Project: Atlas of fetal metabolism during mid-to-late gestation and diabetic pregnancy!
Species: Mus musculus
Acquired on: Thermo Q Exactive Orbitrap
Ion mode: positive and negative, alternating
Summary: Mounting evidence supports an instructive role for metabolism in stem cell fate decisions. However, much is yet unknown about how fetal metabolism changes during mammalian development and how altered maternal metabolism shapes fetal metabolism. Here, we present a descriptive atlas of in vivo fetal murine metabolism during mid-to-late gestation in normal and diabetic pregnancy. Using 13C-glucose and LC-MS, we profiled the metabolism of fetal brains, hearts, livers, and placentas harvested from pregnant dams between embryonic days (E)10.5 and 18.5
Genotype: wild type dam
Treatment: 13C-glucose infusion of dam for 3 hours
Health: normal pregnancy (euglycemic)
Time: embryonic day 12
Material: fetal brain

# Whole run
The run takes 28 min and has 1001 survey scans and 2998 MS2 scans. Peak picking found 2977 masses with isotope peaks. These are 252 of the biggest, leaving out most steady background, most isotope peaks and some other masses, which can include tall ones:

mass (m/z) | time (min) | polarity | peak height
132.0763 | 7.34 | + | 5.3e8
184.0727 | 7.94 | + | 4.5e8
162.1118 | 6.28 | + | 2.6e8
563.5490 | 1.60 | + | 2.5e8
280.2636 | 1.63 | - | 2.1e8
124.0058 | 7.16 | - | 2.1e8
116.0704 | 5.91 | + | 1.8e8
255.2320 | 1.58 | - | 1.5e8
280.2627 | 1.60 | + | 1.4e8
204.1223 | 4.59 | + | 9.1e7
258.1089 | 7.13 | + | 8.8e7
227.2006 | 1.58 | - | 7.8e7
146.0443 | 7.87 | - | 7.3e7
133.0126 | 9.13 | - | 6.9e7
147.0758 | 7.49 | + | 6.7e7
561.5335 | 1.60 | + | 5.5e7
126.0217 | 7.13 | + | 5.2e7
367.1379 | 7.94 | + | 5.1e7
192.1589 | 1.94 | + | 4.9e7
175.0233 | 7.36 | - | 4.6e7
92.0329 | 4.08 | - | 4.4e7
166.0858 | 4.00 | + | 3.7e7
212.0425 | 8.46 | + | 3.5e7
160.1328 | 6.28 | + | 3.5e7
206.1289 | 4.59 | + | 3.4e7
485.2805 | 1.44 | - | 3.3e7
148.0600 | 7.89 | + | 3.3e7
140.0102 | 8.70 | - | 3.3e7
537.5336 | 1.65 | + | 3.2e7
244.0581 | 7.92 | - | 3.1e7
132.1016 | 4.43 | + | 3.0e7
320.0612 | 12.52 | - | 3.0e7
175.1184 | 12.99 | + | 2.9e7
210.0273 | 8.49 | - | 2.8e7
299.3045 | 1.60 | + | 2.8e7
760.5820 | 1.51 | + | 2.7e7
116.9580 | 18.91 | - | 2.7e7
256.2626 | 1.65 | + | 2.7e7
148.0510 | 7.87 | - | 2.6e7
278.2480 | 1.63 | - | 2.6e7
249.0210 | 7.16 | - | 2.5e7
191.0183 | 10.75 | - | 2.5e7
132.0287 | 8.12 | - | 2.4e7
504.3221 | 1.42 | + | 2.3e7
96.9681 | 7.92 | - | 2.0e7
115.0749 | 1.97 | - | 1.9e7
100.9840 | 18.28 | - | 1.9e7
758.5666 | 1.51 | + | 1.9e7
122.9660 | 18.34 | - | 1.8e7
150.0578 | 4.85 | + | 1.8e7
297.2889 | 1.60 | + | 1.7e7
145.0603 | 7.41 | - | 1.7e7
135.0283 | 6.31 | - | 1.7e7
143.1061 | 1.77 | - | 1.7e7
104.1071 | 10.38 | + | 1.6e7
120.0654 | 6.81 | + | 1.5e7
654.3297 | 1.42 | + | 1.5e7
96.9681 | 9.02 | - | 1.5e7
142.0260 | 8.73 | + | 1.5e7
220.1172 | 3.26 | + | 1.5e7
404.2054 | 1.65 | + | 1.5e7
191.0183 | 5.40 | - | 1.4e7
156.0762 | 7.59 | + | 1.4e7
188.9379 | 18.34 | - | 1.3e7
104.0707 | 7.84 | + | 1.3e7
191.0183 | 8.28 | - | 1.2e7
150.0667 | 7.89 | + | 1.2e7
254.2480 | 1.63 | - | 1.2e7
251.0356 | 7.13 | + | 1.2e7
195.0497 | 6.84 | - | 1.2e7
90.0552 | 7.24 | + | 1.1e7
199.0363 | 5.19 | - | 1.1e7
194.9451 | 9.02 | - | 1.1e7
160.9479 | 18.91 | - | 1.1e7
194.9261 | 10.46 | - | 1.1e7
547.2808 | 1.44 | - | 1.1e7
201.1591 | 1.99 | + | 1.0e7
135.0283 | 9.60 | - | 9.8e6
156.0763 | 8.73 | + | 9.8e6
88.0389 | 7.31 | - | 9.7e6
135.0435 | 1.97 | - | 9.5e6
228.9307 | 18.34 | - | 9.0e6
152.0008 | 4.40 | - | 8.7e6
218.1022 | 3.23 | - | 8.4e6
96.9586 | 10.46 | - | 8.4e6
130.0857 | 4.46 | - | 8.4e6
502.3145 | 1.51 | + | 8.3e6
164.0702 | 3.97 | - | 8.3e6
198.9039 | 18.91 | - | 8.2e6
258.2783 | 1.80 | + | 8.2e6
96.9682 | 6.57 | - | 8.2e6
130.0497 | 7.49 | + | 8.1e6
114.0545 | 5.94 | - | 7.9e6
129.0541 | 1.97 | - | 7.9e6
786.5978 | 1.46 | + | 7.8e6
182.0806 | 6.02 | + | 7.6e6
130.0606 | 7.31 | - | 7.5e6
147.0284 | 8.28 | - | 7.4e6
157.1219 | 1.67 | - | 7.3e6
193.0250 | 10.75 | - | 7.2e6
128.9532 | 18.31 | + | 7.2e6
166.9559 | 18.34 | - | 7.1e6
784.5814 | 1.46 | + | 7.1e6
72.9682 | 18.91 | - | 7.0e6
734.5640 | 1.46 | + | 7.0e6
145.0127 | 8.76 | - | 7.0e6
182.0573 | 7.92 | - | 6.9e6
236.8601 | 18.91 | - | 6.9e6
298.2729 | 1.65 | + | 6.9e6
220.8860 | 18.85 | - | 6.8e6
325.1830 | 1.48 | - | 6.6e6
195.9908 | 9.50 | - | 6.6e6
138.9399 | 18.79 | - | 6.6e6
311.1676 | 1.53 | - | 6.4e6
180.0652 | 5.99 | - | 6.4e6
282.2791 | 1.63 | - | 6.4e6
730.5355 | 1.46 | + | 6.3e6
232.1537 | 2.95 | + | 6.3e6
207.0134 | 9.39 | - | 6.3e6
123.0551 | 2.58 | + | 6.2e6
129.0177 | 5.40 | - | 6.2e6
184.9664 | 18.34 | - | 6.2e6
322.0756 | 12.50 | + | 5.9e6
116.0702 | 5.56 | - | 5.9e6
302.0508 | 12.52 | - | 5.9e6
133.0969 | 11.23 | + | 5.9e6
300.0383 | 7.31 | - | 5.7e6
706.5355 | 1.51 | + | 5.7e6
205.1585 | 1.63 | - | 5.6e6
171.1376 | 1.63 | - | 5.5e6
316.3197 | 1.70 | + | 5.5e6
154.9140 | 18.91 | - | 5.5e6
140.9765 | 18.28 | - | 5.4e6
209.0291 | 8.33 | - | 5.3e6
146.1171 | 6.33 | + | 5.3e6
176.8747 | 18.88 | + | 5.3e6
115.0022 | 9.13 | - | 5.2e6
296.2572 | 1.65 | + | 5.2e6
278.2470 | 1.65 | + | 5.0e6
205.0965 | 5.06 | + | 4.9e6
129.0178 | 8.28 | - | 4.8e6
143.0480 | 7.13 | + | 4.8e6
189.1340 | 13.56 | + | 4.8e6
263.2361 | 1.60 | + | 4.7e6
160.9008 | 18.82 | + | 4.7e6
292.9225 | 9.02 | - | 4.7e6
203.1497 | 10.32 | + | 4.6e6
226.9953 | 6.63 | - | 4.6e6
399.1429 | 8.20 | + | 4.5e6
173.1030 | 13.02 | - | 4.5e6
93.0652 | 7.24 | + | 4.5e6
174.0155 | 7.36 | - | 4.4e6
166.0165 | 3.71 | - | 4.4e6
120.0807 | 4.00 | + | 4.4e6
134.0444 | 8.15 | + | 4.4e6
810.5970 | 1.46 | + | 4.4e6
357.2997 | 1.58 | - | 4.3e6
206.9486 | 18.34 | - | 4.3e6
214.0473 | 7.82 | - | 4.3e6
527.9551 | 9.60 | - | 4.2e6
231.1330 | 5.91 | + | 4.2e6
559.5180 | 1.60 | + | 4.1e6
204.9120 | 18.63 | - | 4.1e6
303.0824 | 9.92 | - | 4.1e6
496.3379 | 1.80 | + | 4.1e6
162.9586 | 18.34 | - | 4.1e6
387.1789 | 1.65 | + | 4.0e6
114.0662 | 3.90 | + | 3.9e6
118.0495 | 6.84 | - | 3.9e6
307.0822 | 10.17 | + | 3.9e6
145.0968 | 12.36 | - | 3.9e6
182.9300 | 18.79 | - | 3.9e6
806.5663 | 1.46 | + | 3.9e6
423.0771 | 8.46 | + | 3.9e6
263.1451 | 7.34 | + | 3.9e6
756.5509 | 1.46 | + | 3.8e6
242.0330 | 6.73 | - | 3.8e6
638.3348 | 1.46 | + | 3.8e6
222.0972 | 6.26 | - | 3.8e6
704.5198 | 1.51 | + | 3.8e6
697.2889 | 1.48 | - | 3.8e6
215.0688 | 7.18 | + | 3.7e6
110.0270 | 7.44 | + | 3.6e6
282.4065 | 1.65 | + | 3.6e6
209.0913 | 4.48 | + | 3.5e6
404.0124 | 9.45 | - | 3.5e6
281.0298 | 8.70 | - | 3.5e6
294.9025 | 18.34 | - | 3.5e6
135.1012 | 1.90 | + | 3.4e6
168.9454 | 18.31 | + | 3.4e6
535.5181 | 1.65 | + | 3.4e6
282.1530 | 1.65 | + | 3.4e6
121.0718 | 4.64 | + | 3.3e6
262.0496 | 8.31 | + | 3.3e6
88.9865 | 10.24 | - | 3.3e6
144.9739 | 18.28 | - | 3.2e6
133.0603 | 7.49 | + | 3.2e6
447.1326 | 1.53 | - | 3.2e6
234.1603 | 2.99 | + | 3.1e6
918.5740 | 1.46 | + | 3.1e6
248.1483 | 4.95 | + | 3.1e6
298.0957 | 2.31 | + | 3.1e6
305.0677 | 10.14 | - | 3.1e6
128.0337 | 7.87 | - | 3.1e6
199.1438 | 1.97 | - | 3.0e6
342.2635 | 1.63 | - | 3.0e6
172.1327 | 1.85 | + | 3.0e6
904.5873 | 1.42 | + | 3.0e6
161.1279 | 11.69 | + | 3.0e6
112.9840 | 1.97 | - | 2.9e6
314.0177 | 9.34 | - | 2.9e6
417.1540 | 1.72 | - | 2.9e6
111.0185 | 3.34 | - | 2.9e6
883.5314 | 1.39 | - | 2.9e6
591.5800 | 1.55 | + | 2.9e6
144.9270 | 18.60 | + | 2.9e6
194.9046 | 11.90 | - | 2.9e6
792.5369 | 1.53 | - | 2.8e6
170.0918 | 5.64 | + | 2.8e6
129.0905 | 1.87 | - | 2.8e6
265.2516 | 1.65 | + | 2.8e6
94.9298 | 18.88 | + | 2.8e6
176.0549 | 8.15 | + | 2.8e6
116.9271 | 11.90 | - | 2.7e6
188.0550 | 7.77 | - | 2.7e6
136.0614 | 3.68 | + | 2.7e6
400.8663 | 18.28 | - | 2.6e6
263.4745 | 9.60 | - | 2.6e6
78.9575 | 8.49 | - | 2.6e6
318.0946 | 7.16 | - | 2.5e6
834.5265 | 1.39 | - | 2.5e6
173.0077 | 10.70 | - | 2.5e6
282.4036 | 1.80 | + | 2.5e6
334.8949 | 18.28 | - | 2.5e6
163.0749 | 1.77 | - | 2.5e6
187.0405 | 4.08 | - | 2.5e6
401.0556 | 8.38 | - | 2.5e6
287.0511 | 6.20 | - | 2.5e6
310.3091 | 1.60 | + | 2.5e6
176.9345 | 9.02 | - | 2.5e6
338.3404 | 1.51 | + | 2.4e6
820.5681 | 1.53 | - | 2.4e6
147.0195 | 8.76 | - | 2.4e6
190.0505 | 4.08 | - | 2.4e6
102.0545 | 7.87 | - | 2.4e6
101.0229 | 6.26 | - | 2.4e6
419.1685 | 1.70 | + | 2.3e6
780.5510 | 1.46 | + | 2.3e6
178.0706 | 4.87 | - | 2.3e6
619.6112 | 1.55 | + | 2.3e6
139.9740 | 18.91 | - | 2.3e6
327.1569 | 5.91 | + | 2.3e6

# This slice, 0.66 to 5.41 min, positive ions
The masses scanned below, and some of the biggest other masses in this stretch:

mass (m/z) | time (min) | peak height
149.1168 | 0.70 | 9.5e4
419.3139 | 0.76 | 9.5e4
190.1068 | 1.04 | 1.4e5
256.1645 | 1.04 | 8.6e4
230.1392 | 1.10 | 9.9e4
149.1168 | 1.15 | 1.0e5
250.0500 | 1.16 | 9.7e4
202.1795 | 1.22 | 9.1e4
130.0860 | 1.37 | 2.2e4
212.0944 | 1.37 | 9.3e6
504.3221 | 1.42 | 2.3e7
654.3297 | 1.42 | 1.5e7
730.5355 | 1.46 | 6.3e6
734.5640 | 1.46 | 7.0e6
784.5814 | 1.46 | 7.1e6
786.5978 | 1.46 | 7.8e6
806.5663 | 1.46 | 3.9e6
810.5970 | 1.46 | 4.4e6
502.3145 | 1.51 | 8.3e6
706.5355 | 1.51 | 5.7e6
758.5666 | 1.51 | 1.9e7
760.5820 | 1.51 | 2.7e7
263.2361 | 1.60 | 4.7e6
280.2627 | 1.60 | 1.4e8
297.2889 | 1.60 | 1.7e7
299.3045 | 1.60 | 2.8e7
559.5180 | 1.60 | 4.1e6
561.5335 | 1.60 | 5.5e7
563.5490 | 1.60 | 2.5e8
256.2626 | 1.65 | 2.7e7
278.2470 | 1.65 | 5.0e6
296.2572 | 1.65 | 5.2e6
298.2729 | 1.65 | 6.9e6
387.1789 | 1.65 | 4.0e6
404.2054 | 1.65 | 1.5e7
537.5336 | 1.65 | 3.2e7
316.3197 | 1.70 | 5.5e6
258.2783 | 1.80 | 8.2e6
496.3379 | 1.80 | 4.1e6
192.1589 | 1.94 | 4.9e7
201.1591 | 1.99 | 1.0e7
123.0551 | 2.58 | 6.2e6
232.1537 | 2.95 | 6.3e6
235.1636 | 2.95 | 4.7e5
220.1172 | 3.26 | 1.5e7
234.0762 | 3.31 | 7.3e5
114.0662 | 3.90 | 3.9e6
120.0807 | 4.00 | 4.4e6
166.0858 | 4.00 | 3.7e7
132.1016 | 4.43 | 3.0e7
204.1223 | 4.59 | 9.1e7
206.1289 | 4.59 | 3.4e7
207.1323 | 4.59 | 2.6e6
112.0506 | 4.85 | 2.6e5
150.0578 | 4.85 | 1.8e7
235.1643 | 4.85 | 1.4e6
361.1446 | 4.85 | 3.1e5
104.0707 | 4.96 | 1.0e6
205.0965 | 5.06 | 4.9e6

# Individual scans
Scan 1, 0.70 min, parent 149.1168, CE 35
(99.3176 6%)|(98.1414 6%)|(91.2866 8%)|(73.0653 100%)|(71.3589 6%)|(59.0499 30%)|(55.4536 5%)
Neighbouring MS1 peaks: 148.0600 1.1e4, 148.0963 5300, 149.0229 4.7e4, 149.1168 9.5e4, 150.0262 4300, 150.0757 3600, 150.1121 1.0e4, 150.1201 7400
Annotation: Ion C7H17O3+, likely [M+H]+ of C7H16O3; structure open. Likely class: Organooxygen compounds.
Chance of each structure for C7H16O3 [M+H]+:
- 1-(1-methoxypropan-2-yloxy)propan-2-ol, COCC(C)OCC(C)O (21%)
- 2-(2-methoxypropoxy)propan-1-ol, COC(C)COC(C)CO (3%)
- other (76%)
Assigned peaks:
- 59.0499: C3H7O+
- 73.0653: C4H9O+

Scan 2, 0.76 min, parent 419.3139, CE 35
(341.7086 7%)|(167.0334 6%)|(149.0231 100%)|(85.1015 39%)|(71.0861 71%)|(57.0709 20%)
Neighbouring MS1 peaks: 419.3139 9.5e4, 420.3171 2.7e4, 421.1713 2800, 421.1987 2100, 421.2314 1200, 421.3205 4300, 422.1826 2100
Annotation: Ion formula C26H43O4+; adduct and structure open. Likely class: Benzene and substituted derivatives.
Assigned peaks:
- 71.0861: C5H11+
- 85.1015: C6H13+
- 149.0231: C8H5O3+
- 167.0334: C8H7O4+

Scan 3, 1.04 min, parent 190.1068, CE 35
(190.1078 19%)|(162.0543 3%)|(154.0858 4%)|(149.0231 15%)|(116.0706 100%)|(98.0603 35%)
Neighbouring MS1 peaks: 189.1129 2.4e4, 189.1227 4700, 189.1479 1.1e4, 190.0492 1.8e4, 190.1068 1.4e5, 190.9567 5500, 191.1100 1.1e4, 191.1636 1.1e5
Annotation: Ion formula C8H16NO4+; adduct and structure open.
Assigned peaks:
- 98.0603: C5H8NO+
- 116.0706: C5H10NO2+
- 190.1078: C8H16NO4+ precursor

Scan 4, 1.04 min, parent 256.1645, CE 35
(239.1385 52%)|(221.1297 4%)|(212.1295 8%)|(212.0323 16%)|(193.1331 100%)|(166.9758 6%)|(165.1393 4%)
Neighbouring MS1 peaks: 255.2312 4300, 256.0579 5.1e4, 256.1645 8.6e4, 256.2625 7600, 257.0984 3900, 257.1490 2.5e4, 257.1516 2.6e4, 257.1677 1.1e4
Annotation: Ion C12H22N3O3+, likely [M+NH4]+ of C12H18N2O3; structure open.
Assigned peaks:
- 193.1331: C11H17N2O+
- 239.1385: C12H19N2O3+

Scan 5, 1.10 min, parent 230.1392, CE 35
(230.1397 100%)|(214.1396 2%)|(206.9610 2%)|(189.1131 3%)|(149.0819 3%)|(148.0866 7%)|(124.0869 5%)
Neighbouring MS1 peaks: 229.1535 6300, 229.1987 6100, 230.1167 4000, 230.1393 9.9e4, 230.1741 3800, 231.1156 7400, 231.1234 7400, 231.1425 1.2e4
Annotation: Ion formula C12H16N5+; adduct and structure open. Likely class: Diazines.
Assigned peaks:
- 124.0869: C6H10N3+
- 148.0866: C8H10N3+
- 149.0819: C7H9N4+
- 189.1131: C10H13N4+
- 230.1397: C12H16N5+ precursor

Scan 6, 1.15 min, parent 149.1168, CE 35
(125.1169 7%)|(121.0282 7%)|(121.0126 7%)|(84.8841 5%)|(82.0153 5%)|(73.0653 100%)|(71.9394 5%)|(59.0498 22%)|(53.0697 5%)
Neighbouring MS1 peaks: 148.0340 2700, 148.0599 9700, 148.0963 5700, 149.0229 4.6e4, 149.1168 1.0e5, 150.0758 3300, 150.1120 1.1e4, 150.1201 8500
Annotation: Ion formula C7H17O3+; adduct and structure open. This scan alone may not settle the call.
Assigned peaks:
- 59.0498: C3H7O+
- 73.0653: C4H9O+

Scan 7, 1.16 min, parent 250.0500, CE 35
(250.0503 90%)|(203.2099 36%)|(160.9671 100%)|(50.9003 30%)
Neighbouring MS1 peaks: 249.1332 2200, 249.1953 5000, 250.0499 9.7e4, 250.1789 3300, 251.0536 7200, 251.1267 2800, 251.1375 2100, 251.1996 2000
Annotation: Ion formula C7H17KNO4S+; adduct and structure open. This ion alone may not settle the call.
Assigned peaks:
- 160.9671: C3H6KO3S+
- 250.0503: C7H17KNO4S+ precursor

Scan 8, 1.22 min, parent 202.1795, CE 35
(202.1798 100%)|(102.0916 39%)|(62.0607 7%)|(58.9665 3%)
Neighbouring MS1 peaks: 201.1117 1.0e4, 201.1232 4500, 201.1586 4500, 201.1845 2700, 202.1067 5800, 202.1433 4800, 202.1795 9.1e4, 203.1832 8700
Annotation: Ion formula C11H24NO2+; adduct and structure open.
Chance of each structure for C11H23NO2 [M+H]+:
- 4-Hydroxy-1-(2-hydroxyethyl)-2,2,6,6-tetramethylpiperidine, CC1(C)CC(O)CC(C)(C)N1CCO (24%)
- other (76%)
Assigned peaks:
- 62.0607: C2H8NO+
- 102.0916: C5H12NO+
- 202.1798: C11H24NO2+ precursor

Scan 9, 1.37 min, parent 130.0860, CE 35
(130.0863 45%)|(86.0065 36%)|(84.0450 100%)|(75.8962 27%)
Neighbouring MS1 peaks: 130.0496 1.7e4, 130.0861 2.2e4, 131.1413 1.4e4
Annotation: Ion formula C6H12NO2+; adduct and structure open.
Assigned peaks:
- 84.0450: C4H6NO+
- 130.0863: C6H12NO2+ precursor

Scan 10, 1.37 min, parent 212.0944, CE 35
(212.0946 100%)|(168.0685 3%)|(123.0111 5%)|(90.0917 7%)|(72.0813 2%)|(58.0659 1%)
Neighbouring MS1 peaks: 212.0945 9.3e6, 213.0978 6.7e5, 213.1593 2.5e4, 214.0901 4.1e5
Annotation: Ion formula C7H18NO4S+; adduct and structure open. Likely class: Organic sulfonic acids and derivatives.
Assigned peaks:
- 58.0659: C3H8N+
- 72.0813: C4H10N+
- 90.0917: C4H12NO+
- 123.0111: C3H7O3S+
- 168.0685: C5H14NO3S+
- 212.0946: C7H18NO4S+ precursor

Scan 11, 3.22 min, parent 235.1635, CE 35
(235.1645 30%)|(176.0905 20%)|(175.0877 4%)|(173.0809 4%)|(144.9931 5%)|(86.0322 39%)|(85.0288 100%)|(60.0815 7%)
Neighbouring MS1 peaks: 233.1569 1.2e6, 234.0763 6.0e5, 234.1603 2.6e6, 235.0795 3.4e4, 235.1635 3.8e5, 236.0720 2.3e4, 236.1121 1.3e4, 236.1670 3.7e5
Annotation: Mass differences fit C3H9N to 176.0905.

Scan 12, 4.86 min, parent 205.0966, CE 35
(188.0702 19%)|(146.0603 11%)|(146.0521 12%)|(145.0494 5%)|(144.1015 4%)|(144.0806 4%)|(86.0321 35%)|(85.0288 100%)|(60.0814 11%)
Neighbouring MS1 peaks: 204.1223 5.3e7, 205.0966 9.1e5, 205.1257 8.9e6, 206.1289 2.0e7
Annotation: Likely Tryptophan, NC(Cc1c[nH]c2ccccc12)C(=O)O (C11H12N2O2, [M+H]+). Likely class: Indoles and derivatives. The spectrum may be mixed.
Chance of each structure for C11H12N2O2 [M+H]+:
- Tryptophan, NC(Cc1c[nH]c2ccccc12)C(=O)O (78%)
- other (22%)
Assigned peaks:
- 85.0288: C4H5O2+
- 146.0603: C9H8NO+
- 188.0702: C11H10NO2+

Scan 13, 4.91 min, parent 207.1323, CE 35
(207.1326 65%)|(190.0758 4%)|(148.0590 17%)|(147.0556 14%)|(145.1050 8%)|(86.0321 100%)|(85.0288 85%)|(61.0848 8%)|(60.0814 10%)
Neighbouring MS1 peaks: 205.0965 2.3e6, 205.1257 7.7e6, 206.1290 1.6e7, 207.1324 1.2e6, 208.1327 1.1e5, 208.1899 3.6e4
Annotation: Mass differences fit C3H9N to 148.0590.

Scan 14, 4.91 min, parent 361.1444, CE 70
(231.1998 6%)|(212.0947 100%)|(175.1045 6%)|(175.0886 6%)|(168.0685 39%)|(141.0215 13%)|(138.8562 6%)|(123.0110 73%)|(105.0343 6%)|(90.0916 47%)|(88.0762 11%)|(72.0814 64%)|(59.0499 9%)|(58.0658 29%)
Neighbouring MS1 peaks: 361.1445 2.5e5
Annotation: Ion formula probably C12H29N2O6S2+.
Chance of each structure for C12H28N2O6S2 [M+H]+:
- CN(CCCCN(C)CCOS(C)(=O)=O)CCOS(C)(=O)=O (13%)
- CCN(CCCS(=O)(=O)O)CCN(CC)CCCS(=O)(=O)O (5%)
- other (82%)
Assigned peaks:
- 58.0658: C3H8N+
- 59.0499: C3H7O+
- 72.0814: C4H10N+
- 88.0762: C4H10NO+
- 90.0916: C4H12NO+
- 105.0343: C7H5O+
- 123.0110: C3H7O3S+
- 141.0215: C3H9O4S+
- 168.0685: C5H14NO3S+
- 212.0947: C7H18NO4S+

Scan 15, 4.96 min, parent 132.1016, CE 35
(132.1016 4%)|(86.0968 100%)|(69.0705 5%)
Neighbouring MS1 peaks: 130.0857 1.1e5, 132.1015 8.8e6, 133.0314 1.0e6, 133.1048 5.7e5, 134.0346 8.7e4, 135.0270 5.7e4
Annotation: Ion C6H14NO2+, likely [M+H]+ of C6H13NO2; structure open. Likely class: Carboxylic acids and derivatives.
Chance of each structure for C6H13NO2 [M+H]+:
- Leucine, CC(C)CC(N)C(=O)O (32%)
- Isoleucine, CCC(C)C(N)C(=O)O (8%)
- Norleucine, CCCCC(N)C(=O)O (3%)
- other (57%)
Assigned peaks:
- 69.0705: C5H9+
- 86.0968: C5H12N+
- 132.1016: C6H14NO2+ precursor

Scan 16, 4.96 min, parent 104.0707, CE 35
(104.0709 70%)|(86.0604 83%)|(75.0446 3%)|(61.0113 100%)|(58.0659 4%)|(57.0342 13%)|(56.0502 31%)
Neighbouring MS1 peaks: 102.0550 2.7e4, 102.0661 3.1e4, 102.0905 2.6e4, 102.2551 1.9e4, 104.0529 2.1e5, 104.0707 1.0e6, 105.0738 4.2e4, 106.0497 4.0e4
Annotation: Ion formula C4H10NO2+; adduct and structure open.
Assigned peaks:
- 56.0502: C3H6N+
- 57.0342: C3H5O+
- 86.0604: C4H8NO+
- 104.0709: C4H10NO2+ precursor

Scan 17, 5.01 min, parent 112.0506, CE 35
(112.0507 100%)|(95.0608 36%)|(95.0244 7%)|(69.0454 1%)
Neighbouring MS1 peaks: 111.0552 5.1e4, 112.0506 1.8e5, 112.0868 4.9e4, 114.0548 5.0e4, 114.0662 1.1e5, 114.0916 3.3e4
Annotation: Ion formula C4H6N3O+; adduct and structure open.

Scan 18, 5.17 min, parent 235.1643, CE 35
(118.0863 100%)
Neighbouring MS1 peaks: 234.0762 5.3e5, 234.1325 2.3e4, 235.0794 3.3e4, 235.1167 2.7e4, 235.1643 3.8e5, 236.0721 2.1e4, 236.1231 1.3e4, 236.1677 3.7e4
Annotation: Possibly a dimer of the ion at 118.0863. Low-mass fragments fit 118.0863 C5H12NO2+. Formula candidates: C10H23N2O4+ 0.77.

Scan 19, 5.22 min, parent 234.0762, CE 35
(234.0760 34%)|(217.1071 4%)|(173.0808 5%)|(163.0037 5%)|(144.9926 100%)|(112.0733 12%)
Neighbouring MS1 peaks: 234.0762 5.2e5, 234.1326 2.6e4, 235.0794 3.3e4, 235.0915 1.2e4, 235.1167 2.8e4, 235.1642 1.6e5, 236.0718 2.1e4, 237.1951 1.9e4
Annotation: [M+Na]+ of C7H17NO4S; best candidate, uncertain: C[N+](C)(CCO)CCCS(=O)(=O)[O-].
Chance of each structure for C7H17NO4S [M+Na]+:
- C[N+](C)(CCO)CCCS(=O)(=O)[O-] (59%)
- other (41%)
Assigned peaks:
- 112.0733: C4H11NNaO+
- 144.9926: C3H6NaO3S+
- 163.0037: C3H8NaO4S+
- 234.0760: C7H17NNaO4S+ precursor

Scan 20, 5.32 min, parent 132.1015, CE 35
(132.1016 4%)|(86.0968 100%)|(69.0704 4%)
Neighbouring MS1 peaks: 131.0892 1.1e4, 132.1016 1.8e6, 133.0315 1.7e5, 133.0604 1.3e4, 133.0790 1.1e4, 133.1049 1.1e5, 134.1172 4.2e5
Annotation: Ion C6H14NO2+, likely [M+H]+ of C6H13NO2; structure open. Likely class: Carboxylic acids and derivatives.
Assigned peaks:
- 86.0968: C5H12N+
- 132.1016: C6H14NO2+ precursor

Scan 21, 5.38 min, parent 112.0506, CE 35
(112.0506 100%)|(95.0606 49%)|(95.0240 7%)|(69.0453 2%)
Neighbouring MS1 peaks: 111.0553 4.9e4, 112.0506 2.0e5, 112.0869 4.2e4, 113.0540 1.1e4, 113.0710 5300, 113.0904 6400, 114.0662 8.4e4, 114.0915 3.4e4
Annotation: Ion formula C4H6N3O+; adduct and structure open.

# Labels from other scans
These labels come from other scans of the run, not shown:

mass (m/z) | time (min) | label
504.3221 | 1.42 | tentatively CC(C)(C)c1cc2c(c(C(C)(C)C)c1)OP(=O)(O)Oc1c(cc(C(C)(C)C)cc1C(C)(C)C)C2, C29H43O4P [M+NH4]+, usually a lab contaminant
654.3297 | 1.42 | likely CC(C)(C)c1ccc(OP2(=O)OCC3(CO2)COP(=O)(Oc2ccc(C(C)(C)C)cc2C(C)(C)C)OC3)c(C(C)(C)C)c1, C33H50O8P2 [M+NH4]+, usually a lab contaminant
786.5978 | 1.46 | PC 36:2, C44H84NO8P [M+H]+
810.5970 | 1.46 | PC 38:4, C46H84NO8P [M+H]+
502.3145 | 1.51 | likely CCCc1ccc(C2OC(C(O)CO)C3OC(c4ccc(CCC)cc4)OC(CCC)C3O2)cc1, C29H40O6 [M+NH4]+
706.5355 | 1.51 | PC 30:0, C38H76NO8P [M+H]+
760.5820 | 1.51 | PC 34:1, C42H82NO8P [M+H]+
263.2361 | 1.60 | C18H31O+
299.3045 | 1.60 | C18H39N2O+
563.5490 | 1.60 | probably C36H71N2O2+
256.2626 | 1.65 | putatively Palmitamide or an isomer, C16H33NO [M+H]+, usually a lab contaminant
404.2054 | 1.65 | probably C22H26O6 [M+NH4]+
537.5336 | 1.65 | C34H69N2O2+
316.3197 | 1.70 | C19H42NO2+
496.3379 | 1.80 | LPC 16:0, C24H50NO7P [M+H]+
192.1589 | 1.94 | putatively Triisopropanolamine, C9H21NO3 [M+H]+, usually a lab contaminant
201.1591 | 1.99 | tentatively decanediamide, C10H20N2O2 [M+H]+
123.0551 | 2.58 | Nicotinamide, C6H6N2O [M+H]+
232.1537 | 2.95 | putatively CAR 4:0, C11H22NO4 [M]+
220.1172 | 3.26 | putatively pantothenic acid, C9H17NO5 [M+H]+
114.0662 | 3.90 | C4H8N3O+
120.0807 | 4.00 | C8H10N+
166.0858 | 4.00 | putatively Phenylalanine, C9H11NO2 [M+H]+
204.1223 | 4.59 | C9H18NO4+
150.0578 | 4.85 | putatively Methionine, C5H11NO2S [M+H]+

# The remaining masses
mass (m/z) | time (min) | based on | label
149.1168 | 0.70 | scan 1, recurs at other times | probably C7H16O3 [M+H]+ (perhaps background, or a peak's tail)
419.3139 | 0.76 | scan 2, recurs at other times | C26H43O4+ (perhaps background, or a peak's tail)
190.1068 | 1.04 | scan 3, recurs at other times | C8H16NO4+ (perhaps background, or a peak's tail)
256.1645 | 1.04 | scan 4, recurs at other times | probably C12H18N2O3 [M+NH4]+ (perhaps background, or a peak's tail)
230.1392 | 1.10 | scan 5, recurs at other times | C12H16N5+ (perhaps background, or a peak's tail)
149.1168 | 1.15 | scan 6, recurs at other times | probably C7H17O3+ (perhaps background, or a peak's tail)
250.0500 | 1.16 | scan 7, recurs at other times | probably C7H17KNO4S+ (perhaps background, or a peak's tail)
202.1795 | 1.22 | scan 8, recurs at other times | C11H24NO2+ (perhaps background, or a peak's tail)
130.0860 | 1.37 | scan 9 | C6H12NO2+
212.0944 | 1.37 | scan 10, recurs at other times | C7H18NO4S+ (perhaps background, or a peak's tail)
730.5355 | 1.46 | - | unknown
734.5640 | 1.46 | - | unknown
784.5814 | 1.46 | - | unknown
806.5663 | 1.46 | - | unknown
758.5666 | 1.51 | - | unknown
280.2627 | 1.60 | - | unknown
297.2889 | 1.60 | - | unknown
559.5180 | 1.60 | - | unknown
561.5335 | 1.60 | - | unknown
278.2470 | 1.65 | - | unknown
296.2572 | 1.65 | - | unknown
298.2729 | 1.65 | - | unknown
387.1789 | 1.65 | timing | probably [M+H]+ of the molecule that gives 404.2054 (C22H26O6)
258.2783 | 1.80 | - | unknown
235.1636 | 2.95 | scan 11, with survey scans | probably an isotope peak of 234.1603
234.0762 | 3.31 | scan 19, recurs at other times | tentatively C[N+](C)(CCO)CCCS(=O)(=O)[O-], C7H17NO4S [M+Na]+, usually a lab contaminant (perhaps background, or a peak's tail)
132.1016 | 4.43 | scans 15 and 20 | probably C6H13NO2 [M+H]+
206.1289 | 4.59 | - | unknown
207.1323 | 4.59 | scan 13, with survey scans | probably an isotope peak of 206.1289
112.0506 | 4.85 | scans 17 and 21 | probably C4H6N3O+
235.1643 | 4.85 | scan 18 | unknown
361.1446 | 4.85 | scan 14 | tentatively C12H29N2O6S2+
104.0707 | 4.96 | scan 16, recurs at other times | C4H10NO2+ (perhaps background, or a peak's tail)
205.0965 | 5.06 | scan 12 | likely Tryptophan, C11H12N2O2 [M+H]+ (the spectrum may be mixed)

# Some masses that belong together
- At 1.65 min, 2 masses probably come from one molecule, C22H26O6: 404.2054 [M+NH4]+ and 387.1789 [M+H]+.